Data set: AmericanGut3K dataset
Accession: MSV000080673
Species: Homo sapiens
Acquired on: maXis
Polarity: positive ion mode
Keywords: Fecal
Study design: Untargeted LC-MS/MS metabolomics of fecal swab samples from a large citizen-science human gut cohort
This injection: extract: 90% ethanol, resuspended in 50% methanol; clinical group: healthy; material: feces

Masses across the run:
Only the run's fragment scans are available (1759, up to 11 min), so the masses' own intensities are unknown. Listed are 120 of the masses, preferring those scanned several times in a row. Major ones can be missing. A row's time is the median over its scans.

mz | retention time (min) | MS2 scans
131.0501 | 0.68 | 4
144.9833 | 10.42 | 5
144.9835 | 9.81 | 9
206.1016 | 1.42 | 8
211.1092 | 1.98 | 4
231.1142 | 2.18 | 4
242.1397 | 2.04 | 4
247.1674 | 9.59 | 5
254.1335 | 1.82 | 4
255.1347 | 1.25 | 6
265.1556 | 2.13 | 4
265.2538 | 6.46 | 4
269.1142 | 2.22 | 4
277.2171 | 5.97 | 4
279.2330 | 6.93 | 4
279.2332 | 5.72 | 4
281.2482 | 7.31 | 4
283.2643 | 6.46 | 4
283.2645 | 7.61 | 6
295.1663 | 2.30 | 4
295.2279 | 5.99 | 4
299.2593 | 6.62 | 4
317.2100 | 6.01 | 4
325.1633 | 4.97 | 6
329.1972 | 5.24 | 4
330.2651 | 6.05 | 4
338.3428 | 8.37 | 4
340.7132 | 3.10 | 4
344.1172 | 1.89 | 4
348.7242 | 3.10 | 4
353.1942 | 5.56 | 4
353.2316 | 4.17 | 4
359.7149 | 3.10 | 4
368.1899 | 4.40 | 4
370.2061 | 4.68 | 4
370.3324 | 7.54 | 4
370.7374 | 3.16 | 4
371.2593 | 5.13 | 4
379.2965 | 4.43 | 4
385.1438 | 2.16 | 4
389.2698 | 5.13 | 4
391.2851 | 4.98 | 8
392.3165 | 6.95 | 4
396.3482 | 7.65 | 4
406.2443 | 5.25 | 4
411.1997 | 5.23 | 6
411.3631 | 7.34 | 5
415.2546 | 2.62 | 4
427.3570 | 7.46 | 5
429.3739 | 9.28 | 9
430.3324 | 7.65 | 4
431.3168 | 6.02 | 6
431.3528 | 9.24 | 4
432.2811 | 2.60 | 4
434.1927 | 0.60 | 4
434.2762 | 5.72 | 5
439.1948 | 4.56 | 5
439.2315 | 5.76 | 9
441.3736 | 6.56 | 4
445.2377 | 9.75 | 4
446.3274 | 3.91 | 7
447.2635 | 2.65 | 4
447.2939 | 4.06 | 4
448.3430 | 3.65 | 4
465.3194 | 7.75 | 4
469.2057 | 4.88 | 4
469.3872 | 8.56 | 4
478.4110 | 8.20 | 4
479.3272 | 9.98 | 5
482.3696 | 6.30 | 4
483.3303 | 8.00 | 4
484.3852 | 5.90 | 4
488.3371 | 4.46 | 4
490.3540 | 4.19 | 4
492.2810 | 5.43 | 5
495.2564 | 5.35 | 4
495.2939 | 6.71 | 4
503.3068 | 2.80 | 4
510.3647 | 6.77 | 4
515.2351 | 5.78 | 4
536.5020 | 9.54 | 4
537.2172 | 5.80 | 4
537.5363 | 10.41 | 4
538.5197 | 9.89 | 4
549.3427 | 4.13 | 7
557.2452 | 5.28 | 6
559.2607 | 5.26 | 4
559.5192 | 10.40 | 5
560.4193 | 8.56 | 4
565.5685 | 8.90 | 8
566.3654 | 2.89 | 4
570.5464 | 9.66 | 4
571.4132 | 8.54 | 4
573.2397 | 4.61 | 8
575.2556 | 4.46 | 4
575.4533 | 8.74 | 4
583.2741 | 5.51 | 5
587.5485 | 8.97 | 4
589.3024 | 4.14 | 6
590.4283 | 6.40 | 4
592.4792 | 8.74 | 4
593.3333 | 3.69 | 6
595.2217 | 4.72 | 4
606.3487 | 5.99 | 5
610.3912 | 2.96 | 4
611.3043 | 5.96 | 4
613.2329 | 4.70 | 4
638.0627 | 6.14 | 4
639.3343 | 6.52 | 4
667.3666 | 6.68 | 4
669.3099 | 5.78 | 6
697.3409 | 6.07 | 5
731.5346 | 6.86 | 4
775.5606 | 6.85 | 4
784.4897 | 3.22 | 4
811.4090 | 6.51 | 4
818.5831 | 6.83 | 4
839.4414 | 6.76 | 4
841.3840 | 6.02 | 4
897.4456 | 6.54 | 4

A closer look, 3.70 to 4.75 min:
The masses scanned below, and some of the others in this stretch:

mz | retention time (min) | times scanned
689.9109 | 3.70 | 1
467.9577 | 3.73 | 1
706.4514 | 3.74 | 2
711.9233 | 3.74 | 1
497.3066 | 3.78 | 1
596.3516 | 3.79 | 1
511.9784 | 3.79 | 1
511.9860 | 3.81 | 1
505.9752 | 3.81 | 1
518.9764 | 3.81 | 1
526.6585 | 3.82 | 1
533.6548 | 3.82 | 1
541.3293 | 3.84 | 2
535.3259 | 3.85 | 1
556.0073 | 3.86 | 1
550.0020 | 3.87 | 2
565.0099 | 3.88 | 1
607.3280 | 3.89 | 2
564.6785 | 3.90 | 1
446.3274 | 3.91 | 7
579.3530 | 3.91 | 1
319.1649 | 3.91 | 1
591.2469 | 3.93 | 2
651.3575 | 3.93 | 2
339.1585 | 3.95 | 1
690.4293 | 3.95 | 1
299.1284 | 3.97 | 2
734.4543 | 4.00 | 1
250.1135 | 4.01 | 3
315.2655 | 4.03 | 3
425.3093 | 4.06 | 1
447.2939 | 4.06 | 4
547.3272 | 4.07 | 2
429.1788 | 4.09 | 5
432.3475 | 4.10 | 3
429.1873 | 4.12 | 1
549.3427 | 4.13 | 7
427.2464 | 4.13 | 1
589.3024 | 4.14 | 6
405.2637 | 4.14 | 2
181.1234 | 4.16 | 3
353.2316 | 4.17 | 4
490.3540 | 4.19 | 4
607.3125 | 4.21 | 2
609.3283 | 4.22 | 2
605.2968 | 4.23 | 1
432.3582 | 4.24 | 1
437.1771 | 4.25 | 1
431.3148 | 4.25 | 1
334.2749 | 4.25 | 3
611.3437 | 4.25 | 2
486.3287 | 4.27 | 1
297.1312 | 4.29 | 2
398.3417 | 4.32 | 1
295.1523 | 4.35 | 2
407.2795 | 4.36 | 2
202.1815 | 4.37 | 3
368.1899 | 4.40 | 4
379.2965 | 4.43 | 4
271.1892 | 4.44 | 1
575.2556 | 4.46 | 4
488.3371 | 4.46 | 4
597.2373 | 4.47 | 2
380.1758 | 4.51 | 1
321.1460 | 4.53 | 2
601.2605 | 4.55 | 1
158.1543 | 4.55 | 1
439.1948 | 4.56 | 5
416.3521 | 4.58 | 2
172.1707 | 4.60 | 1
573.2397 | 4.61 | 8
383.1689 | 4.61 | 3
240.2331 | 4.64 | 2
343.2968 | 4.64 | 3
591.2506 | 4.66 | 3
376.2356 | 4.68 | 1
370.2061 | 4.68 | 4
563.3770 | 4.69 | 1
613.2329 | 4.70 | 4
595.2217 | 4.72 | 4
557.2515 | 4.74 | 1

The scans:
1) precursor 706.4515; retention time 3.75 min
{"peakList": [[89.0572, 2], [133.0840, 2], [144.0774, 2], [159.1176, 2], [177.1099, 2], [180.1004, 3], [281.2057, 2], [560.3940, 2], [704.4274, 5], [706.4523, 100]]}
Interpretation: Tentative composition C34H69KNO11+. This ion alone may not settle the call.

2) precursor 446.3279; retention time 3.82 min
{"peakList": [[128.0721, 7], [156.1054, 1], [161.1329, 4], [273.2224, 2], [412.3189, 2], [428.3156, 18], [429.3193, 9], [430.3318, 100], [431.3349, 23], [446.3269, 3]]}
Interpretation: Ion formula C27H44NO4+; adduct and structure open. A better scan would help confirm this.

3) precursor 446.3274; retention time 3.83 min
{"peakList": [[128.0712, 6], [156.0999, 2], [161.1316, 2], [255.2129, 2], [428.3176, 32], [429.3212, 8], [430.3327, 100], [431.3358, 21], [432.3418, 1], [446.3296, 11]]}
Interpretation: Ion formula C27H44NO4+; adduct and structure open.

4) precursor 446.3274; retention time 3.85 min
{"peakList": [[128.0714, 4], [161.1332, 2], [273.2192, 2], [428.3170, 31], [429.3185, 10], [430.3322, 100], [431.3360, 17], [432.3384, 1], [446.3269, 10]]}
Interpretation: Ion formula C27H44NO4+; adduct and structure open.

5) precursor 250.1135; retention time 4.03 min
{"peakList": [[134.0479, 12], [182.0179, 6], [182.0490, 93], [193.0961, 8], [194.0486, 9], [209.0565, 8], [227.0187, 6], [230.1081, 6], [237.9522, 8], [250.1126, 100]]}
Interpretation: Tentative composition C11H16N5S+. A better scan would help confirm this.

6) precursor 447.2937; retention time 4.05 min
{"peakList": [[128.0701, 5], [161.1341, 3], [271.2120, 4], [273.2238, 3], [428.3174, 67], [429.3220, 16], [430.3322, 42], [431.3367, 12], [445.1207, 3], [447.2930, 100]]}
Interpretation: Tentative composition C21H44NaO8+. This ion alone may not settle the call. Some main peaks are unassigned, so the spectrum may be mixed.

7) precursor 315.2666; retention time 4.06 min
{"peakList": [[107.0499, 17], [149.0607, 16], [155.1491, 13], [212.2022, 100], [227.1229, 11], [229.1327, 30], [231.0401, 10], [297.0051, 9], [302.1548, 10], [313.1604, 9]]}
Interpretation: Tentative composition C17H35N2O3+. A better scan would help confirm this.
Candidates for C17H34N2O3 [M+H]+, with the chance of each: 2-[3-(decanoylamino)propyl-dimethylazaniumyl]acetate, CCCCCCCCCC(=O)NCCC[N+](C)(C)CC(=O)[O-] 0.38 | not listed 0.62
Annotated peaks: 212.2022 = C13H26NO+ | 149.0607 = C9H9O2+ | 107.0499 = C7H7O+

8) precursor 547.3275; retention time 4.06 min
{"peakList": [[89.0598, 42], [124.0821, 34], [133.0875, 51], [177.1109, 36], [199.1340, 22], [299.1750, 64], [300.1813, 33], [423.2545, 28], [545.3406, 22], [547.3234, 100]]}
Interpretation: By mass alone: 133.0875 C6H13O3+, 89.0598 C4H9O2+. Possible markers: 133.0875 (polyethylene glycol unit), 89.0598 (polyethylene glycol unit). No formula scored well. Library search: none.

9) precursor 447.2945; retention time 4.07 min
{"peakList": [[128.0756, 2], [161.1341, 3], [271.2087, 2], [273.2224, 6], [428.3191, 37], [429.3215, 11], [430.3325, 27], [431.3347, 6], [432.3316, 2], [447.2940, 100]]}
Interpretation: Tentative composition C21H44NaO8+. This ion alone may not settle the call.

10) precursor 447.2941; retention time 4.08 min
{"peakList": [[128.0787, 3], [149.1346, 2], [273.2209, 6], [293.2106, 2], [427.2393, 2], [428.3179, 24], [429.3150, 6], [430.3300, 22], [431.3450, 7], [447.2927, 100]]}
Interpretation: Tentative composition C21H44NaO8+. This ion alone may not settle the call.

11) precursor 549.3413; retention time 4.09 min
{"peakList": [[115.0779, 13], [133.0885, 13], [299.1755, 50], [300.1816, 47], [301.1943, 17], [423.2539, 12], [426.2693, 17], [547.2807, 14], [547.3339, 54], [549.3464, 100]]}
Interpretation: Tentative composition C32H45N4O4+. A better scan would help confirm this.

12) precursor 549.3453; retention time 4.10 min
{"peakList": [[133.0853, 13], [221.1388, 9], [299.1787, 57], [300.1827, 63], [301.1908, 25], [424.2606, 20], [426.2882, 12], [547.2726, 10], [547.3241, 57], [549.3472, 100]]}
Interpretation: Ion formula C32H45N4O4+; adduct and structure open. A better scan would help confirm this.

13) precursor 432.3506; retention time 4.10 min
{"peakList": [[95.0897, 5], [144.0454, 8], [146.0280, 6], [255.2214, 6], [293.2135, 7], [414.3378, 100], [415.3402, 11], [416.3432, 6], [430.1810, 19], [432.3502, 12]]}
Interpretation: Tentative composition C27H46NO3+. A better scan would help confirm this.
Annotated peaks: 432.3502 = C27H46NO3+ precursor | 414.3378 = C27H44NO2+ (H2O lost) | 293.2135 = C18H29O3+ | 144.0454 = C9H6NO+

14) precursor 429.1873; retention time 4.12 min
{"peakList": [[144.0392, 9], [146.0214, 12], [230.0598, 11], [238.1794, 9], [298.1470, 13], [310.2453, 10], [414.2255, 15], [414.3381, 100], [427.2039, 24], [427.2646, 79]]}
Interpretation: No formula scored well. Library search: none.

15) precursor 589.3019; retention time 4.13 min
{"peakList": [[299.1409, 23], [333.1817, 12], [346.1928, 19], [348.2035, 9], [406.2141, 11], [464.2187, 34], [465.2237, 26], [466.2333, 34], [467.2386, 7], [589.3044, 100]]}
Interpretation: Likely formula C33H40N4O6 ([M+H]+, ion C33H41N4O6+). Class: Tetrapyrroles and derivatives.
Candidates for C33H40N4O6 [M+H]+, with the chance of each: CC=C1C(=CC2=NC(=Cc3[nH]c(CC4NC(=O)C(CC)=C4C)c(C)c3CCC(=O)O)C(CCC(=O)O)=C2C)NC(=O)C1C (in silico) 0.12 | not listed 0.88
Annotated peaks: 589.3044 = C33H41N4O6+ precursor | 464.2187 = C26H30N3O5+ | 406.2141 = C24H28N3O3+ | 346.1928 = C22H24N3O+ | 333.1817 = C18H25N2O4+ | 299.1409 = C17H19N2O3+

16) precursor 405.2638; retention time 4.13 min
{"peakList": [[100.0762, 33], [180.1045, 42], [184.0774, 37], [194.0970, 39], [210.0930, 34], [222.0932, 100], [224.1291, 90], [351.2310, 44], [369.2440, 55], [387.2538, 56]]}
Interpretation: Ion formula C24H37O5+; adduct and structure open. A better scan would help confirm this. Some main peaks are unassigned, so the spectrum may be mixed.

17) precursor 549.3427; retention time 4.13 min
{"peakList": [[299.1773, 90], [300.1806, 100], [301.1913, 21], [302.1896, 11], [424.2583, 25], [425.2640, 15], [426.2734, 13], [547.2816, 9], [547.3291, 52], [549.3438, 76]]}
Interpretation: Likely formula C32H44N4O4 ([M+H]+, ion C32H45N4O4+). Class: Tetrapyrroles and derivatives. A better scan would help confirm this.
Annotated peaks: 549.3438 = C32H45N4O4+ precursor | 301.1913 = C18H25N2O2+ | 300.1806 = C13H24N4O4+• | 299.1773 = C18H23N2O2+

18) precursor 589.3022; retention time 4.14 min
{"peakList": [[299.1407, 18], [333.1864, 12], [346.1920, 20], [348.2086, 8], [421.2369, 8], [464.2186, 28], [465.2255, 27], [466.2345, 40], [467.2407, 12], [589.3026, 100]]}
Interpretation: Likely formula C33H40N4O6 ([M+H]+, ion C33H41N4O6+). Class: Tetrapyrroles and derivatives.
Candidates for C33H40N4O6 [M+H]+, with the chance of each: CC=C1C(=CC2=NC(=Cc3[nH]c(CC4NC(=O)C(CC)=C4C)c(C)c3CCC(=O)O)C(CCC(=O)O)=C2C)NC(=O)C1C (in silico) 0.13 | not listed 0.87
Annotated peaks: 589.3026 = C33H41N4O6+ precursor | 466.2345 = C26H32N3O5+ | 464.2186 = C26H30N3O5+ | 421.2369 = C22H33N2O6+ | 348.2086 = C22H26N3O+ | 346.1920 = C22H24N3O+ | 333.1864 = C23H25O2+ | 299.1407 = C17H19N2O3+

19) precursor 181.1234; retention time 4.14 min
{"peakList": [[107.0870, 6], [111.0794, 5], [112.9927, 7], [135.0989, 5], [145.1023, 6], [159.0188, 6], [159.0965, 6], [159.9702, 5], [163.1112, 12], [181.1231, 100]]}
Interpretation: Ion formula C11H17O2+; adduct and structure open. A better scan would help confirm this.

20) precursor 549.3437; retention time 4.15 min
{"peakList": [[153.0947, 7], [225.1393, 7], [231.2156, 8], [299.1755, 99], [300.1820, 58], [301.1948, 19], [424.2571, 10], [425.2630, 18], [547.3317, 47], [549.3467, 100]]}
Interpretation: Ion formula C32H45N4O4+; adduct and structure open. A better scan would help confirm this.

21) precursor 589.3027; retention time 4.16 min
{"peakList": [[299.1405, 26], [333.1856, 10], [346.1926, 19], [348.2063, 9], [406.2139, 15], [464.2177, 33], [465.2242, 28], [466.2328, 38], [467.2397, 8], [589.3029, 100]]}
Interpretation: Likely formula C33H40N4O6 ([M+H]+, ion C33H41N4O6+).

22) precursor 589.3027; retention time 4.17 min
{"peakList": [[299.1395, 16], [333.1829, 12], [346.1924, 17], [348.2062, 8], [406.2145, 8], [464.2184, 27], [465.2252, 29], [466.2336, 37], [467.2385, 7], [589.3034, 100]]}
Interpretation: Likely formula C33H40N4O6 ([M+H]+, ion C33H41N4O6+). Class: Tetrapyrroles and derivatives.
Candidates for C33H40N4O6 [M+H]+, with the chance of each: CC=C1C(=CC2=NC(=Cc3[nH]c(CC4NC(=O)C(CC)=C4C)c(C)c3CCC(=O)O)C(CCC(=O)O)=C2C)NC(=O)C1C (in silico) 0.13 | not listed 0.87
Annotated peaks: 589.3034 = C33H41N4O6+ precursor | 464.2184 = C26H30N3O5+ | 406.2145 = C24H28N3O3+ | 348.2062 = C19H28N2O4+• | 346.1924 = C22H24N3O+ | 333.1829 = C18H25N2O4+ | 299.1395 = C17H19N2O3+

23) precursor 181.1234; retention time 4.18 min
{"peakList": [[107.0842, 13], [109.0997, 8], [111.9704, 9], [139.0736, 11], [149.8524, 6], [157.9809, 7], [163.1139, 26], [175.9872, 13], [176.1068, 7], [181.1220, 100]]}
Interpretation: Tentative composition C11H17O2+.

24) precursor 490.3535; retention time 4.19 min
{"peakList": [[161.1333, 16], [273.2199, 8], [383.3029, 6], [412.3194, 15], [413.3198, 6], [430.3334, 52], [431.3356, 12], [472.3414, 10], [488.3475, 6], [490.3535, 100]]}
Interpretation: Likely formula C29H47NO5 ([M+H]+, ion C29H48NO5+). Class: Steroids and steroid derivatives. A better scan would help confirm this.
Annotated peaks: 490.3535 = C29H48NO5+ precursor | 430.3334 = C27H44NO3+ (C2H4O2 lost) | 161.1333 = C12H17+

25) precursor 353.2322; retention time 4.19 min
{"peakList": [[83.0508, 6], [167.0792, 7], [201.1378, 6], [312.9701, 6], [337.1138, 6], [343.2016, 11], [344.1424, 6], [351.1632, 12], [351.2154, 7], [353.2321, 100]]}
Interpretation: Tentative composition C20H33O5+. A better scan would help confirm this.

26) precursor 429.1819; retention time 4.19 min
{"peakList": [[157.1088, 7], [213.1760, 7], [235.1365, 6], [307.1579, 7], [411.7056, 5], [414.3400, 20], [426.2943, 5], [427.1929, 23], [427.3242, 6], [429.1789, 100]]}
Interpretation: By mass alone: 157.1088 C6H13N4O+. No formula scored well. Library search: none.

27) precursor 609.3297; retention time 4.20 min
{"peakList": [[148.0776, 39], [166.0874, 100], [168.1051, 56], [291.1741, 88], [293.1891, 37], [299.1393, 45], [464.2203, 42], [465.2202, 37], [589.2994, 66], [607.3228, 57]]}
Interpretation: Likely formula C33H44N4O7 ([M+H]+, ion C33H45N4O7+). Class: Tetrapyrroles and derivatives. A better scan would help confirm this.
Candidates for C33H44N4O7 [M+H]+, with the chance of each: CCC1=C(C)C(Cc2[nH]c(Cc3[nH]c(CC4NC(=O)C(C)=C4CCO)c(C)c3CCC(=O)O)c(CCC(=O)O)c2C)NC1=O 0.25 | CC=C1C(=O)NC(Cc2[nH]c(Cc3[nH]c(=CC4NC(=O)C(C)C4CC)c(=CO)c3CCC(=O)O)c(CCC(=O)O)c2C)C1C 0.03 | CCC1C(=O)NC(Cc2[nH]c(Cc3[nH]c(C=C4NC(=O)C(C)C4CC)c(C)c3CCC(=O)O)c(CCC(=O)O)c2C)C1=CO 0.03 | not listed 0.69
Annotated peaks: 465.2202 = C30H29N2O3+ | 464.2203 = C26H30N3O5+ | 299.1393 = C17H19N2O3+ | 293.1891 = C16H25N2O3+ | 291.1741 = C19H21N3+• | 166.0874 = C9H12NO2+

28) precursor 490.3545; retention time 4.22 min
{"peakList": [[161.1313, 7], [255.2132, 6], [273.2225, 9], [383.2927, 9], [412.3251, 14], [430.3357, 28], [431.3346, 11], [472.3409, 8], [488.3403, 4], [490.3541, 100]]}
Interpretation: Likely formula C29H47NO5 ([M+H]+, ion C29H48NO5+). Class: Steroids and steroid derivatives. A better scan would help confirm this.
Annotated peaks: 490.3541 = C29H48NO5+ precursor | 430.3357 = C27H44NO3+ (C2H4O2 lost) | 412.3251 = C27H42NO2+ (C2H6O3 lost) | 273.2225 = C19H29O+ | 255.2132 = C19H27+

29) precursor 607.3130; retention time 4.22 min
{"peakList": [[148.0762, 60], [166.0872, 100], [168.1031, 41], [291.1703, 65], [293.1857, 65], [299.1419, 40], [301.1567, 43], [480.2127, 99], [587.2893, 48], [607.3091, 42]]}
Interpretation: Tentative composition C33H43N4O7+. A better scan would help confirm this.
Annotated peaks: 607.3091 = C33H43N4O7+ precursor | 301.1567 = C17H21N2O3+ | 299.1419 = C17H19N2O3+ | 168.1031 = C9H14NO2+ | 166.0872 = C9H12NO2+ | 148.0762 = C9H10NO+

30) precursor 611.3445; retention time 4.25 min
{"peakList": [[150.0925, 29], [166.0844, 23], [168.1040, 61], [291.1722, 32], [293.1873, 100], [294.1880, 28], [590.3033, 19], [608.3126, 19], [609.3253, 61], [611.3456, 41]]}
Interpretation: Tentative composition C33H47N4O7+. A better scan would help confirm this.

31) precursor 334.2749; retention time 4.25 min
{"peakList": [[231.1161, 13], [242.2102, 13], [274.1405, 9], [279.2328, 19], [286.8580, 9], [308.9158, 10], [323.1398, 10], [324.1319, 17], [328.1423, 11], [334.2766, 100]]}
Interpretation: Ion formula C21H36NO2+; adduct and structure open.

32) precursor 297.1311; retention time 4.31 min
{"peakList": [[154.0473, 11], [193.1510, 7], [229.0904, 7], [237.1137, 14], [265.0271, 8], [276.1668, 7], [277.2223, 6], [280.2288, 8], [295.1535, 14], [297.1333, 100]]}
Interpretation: Tentative composition C13H22NaO6+. A better scan would help confirm this.

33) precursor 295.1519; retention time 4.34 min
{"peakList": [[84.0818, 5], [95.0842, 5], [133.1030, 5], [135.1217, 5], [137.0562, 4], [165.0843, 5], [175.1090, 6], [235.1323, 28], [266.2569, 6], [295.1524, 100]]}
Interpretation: Losses from the precursor: C2H4O2 to 235.1323. By mass alone: 84.0818 C5H10N+. Possible markers: 84.0818 (lysine or pipecolate immonium). No formula scored well. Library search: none.

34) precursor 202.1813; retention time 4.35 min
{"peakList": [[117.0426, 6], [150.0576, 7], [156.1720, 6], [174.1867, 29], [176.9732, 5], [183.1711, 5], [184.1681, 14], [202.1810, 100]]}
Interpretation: Ion formula C11H24NO2+; adduct and structure open. A better scan would help confirm this.

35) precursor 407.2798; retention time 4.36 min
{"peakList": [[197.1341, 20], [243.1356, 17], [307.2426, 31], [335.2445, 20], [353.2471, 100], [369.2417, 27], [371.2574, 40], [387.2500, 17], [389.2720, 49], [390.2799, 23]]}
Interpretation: Ion formula C24H39O5+; adduct and structure open. A better scan would help confirm this.

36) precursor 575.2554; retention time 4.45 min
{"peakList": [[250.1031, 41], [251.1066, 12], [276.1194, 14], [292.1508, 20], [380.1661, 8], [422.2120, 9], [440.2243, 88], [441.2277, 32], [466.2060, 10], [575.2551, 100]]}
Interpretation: Level 3: C33H35FN2O6 | [M+H]+ | para-Hydroxyatorvastatin or isomer | CC(C)c1c(C(=O)Nc2ccc(O)cc2)c(-c2ccccc2)c(-c2ccc(F)cc2)n1CCC(O)CC(O)CC(=O)O Alternative with the same formula: ortho-Hydroxyatorvastatin (CC(C)c1c(C(=O)Nc2ccccc2O)c(-c2ccccc2)c(-c2ccc(F)cc2)n1CCC(O)CC(O)CC(=O)O).
Annotated peaks: 292.1508 = C20H19FN+ | 276.1194 = C19H15FN+ | 250.1031 = C17H13FN+

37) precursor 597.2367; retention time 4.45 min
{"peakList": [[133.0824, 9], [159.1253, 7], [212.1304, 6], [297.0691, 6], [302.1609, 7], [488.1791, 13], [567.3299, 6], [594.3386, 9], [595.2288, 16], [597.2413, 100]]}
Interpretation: Comes out with scan 36, and the two masses fit one molecule, C33H35FN2O6, as [M+H]+ there and [M+Na]+ here. So this ion is probably C33H35FN2NaO6+.

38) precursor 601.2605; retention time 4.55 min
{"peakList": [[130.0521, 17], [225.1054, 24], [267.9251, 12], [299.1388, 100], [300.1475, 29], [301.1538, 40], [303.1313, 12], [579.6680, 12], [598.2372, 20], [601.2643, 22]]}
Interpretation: No formula scored well. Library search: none.

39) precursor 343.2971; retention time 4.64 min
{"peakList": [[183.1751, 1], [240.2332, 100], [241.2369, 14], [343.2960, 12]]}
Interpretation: Ion formula C19H39N2O3+; adduct and structure open. Class: Carboxylic acids and derivatives.
Annotated peaks: 343.2960 = C19H39N2O3+ precursor | 240.2332 = C15H30NO+

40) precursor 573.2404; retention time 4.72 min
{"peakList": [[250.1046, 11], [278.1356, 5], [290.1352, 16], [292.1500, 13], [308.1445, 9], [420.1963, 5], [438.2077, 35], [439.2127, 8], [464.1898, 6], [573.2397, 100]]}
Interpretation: Likely formula C33H33FN2O6 ([M+H]+, ion C33H34FN2O6+).
Annotated peaks: 573.2397 = C33H34FN2O6+ precursor | 438.2077 = C29H28NO3+ | 308.1445 = C23H18N+ | 292.1500 = C20H19FN+ | 290.1352 = C20H17FN+ | 278.1356 = C19H17FN+ | 250.1046 = C17H13FN+

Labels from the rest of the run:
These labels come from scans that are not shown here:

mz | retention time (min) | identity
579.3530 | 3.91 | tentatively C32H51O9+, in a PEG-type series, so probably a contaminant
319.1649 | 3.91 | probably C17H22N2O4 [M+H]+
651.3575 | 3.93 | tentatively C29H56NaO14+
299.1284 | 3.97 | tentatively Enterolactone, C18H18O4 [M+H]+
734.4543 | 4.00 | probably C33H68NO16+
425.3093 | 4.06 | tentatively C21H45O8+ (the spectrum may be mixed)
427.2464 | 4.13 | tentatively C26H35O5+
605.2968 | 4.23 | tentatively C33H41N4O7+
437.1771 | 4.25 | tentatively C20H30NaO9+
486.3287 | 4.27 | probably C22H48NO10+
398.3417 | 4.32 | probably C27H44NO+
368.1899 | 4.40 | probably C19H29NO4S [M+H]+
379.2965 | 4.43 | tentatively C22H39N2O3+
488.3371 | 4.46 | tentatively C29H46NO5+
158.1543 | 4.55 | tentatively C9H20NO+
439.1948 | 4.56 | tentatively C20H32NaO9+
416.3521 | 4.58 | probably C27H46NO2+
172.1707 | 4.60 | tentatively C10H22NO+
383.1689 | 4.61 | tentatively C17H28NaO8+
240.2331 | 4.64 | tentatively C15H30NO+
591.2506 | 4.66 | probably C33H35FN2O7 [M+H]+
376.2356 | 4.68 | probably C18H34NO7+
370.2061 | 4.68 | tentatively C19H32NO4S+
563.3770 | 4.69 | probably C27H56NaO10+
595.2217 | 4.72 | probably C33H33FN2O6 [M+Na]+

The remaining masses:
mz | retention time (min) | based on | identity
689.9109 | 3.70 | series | probably an ethoxylated polymer, in a series 44.026 Da apart in neutral mass
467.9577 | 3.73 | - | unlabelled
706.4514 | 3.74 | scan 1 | tentatively C34H69KNO11+
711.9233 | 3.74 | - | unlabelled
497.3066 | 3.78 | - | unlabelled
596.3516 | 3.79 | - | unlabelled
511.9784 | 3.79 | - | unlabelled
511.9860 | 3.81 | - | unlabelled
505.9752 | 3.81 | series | probably an ethoxylated polymer, in a series 44.026 Da apart in neutral mass
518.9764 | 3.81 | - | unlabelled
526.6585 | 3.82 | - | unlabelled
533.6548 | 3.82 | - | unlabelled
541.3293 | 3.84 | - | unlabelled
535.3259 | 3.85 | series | probably an ethoxylated polymer, in a series 44.026 Da apart in neutral mass
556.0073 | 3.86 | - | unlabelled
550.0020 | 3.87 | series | probably an ethoxylated polymer, in a series 44.026 Da apart in neutral mass
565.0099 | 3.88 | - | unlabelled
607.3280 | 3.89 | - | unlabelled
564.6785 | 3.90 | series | probably an ethoxylated polymer, in a series 44.026 Da apart in neutral mass
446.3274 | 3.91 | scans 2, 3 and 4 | probably C27H44NO4+
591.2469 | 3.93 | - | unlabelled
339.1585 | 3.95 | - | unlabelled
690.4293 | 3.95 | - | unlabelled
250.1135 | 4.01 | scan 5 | tentatively C11H16N5S+
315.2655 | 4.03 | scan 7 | tentatively C17H35N2O3+
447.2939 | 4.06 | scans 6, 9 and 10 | tentatively C21H44NaO8+ (the spectrum may be mixed)
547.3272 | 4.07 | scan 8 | unlabelled
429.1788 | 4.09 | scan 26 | unlabelled
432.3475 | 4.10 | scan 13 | tentatively C27H46NO3+
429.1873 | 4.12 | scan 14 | unlabelled
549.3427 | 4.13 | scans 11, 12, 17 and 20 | probably C32H44N4O4 [M+H]+
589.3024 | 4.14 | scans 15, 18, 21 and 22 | probably C33H40N4O6 [M+H]+
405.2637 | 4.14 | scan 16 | probably C24H37O5+ (the spectrum may be mixed)
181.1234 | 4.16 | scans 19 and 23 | probably C11H17O2+
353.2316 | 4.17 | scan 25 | tentatively C20H33O5+
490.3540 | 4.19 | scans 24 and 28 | probably C29H47NO5 [M+H]+
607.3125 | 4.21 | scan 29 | tentatively C33H43N4O7+
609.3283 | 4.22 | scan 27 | probably C33H44N4O7 [M+H]+
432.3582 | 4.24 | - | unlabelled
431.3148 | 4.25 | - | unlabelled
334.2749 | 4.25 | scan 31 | probably C21H36NO2+
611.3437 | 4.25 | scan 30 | tentatively C33H47N4O7+
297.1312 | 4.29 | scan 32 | tentatively C13H22NaO6+
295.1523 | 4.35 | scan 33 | unlabelled
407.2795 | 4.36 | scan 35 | probably C24H39O5+
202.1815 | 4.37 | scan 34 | probably C11H24NO2+
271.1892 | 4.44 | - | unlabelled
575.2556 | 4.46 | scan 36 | tentatively para-Hydroxyatorvastatin or an isomer, C33H35FN2O6 [M+H]+
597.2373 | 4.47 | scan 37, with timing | probably [M+Na]+ of the molecule that gives 575.2556 (tentatively para-Hydroxyatorvastatin or an isomer)
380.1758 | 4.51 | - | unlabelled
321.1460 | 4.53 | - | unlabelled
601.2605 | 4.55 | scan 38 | unlabelled
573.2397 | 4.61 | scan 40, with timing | probably [M+H-H2O]+ of the molecule that gives 591.2506 (C33H35FN2O7)
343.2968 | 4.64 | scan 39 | C19H39N2O3+
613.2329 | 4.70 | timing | probably [M+Na]+ of the molecule that gives 591.2506 (C33H35FN2O7)
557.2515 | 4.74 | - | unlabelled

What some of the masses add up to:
- At 4.46 min, 2 masses probably come from one molecule, tentatively para-Hydroxyatorvastatin or an isomer (C33H35FN2O6): 575.2556 [M+H]+ and 597.2373 [M+Na]+.
- At 4.66 min, 3 masses probably come from one molecule, C33H35FN2O7: 591.2506 [M+H]+, 613.2329 [M+Na]+ and 573.2397 [M+H-H2O]+.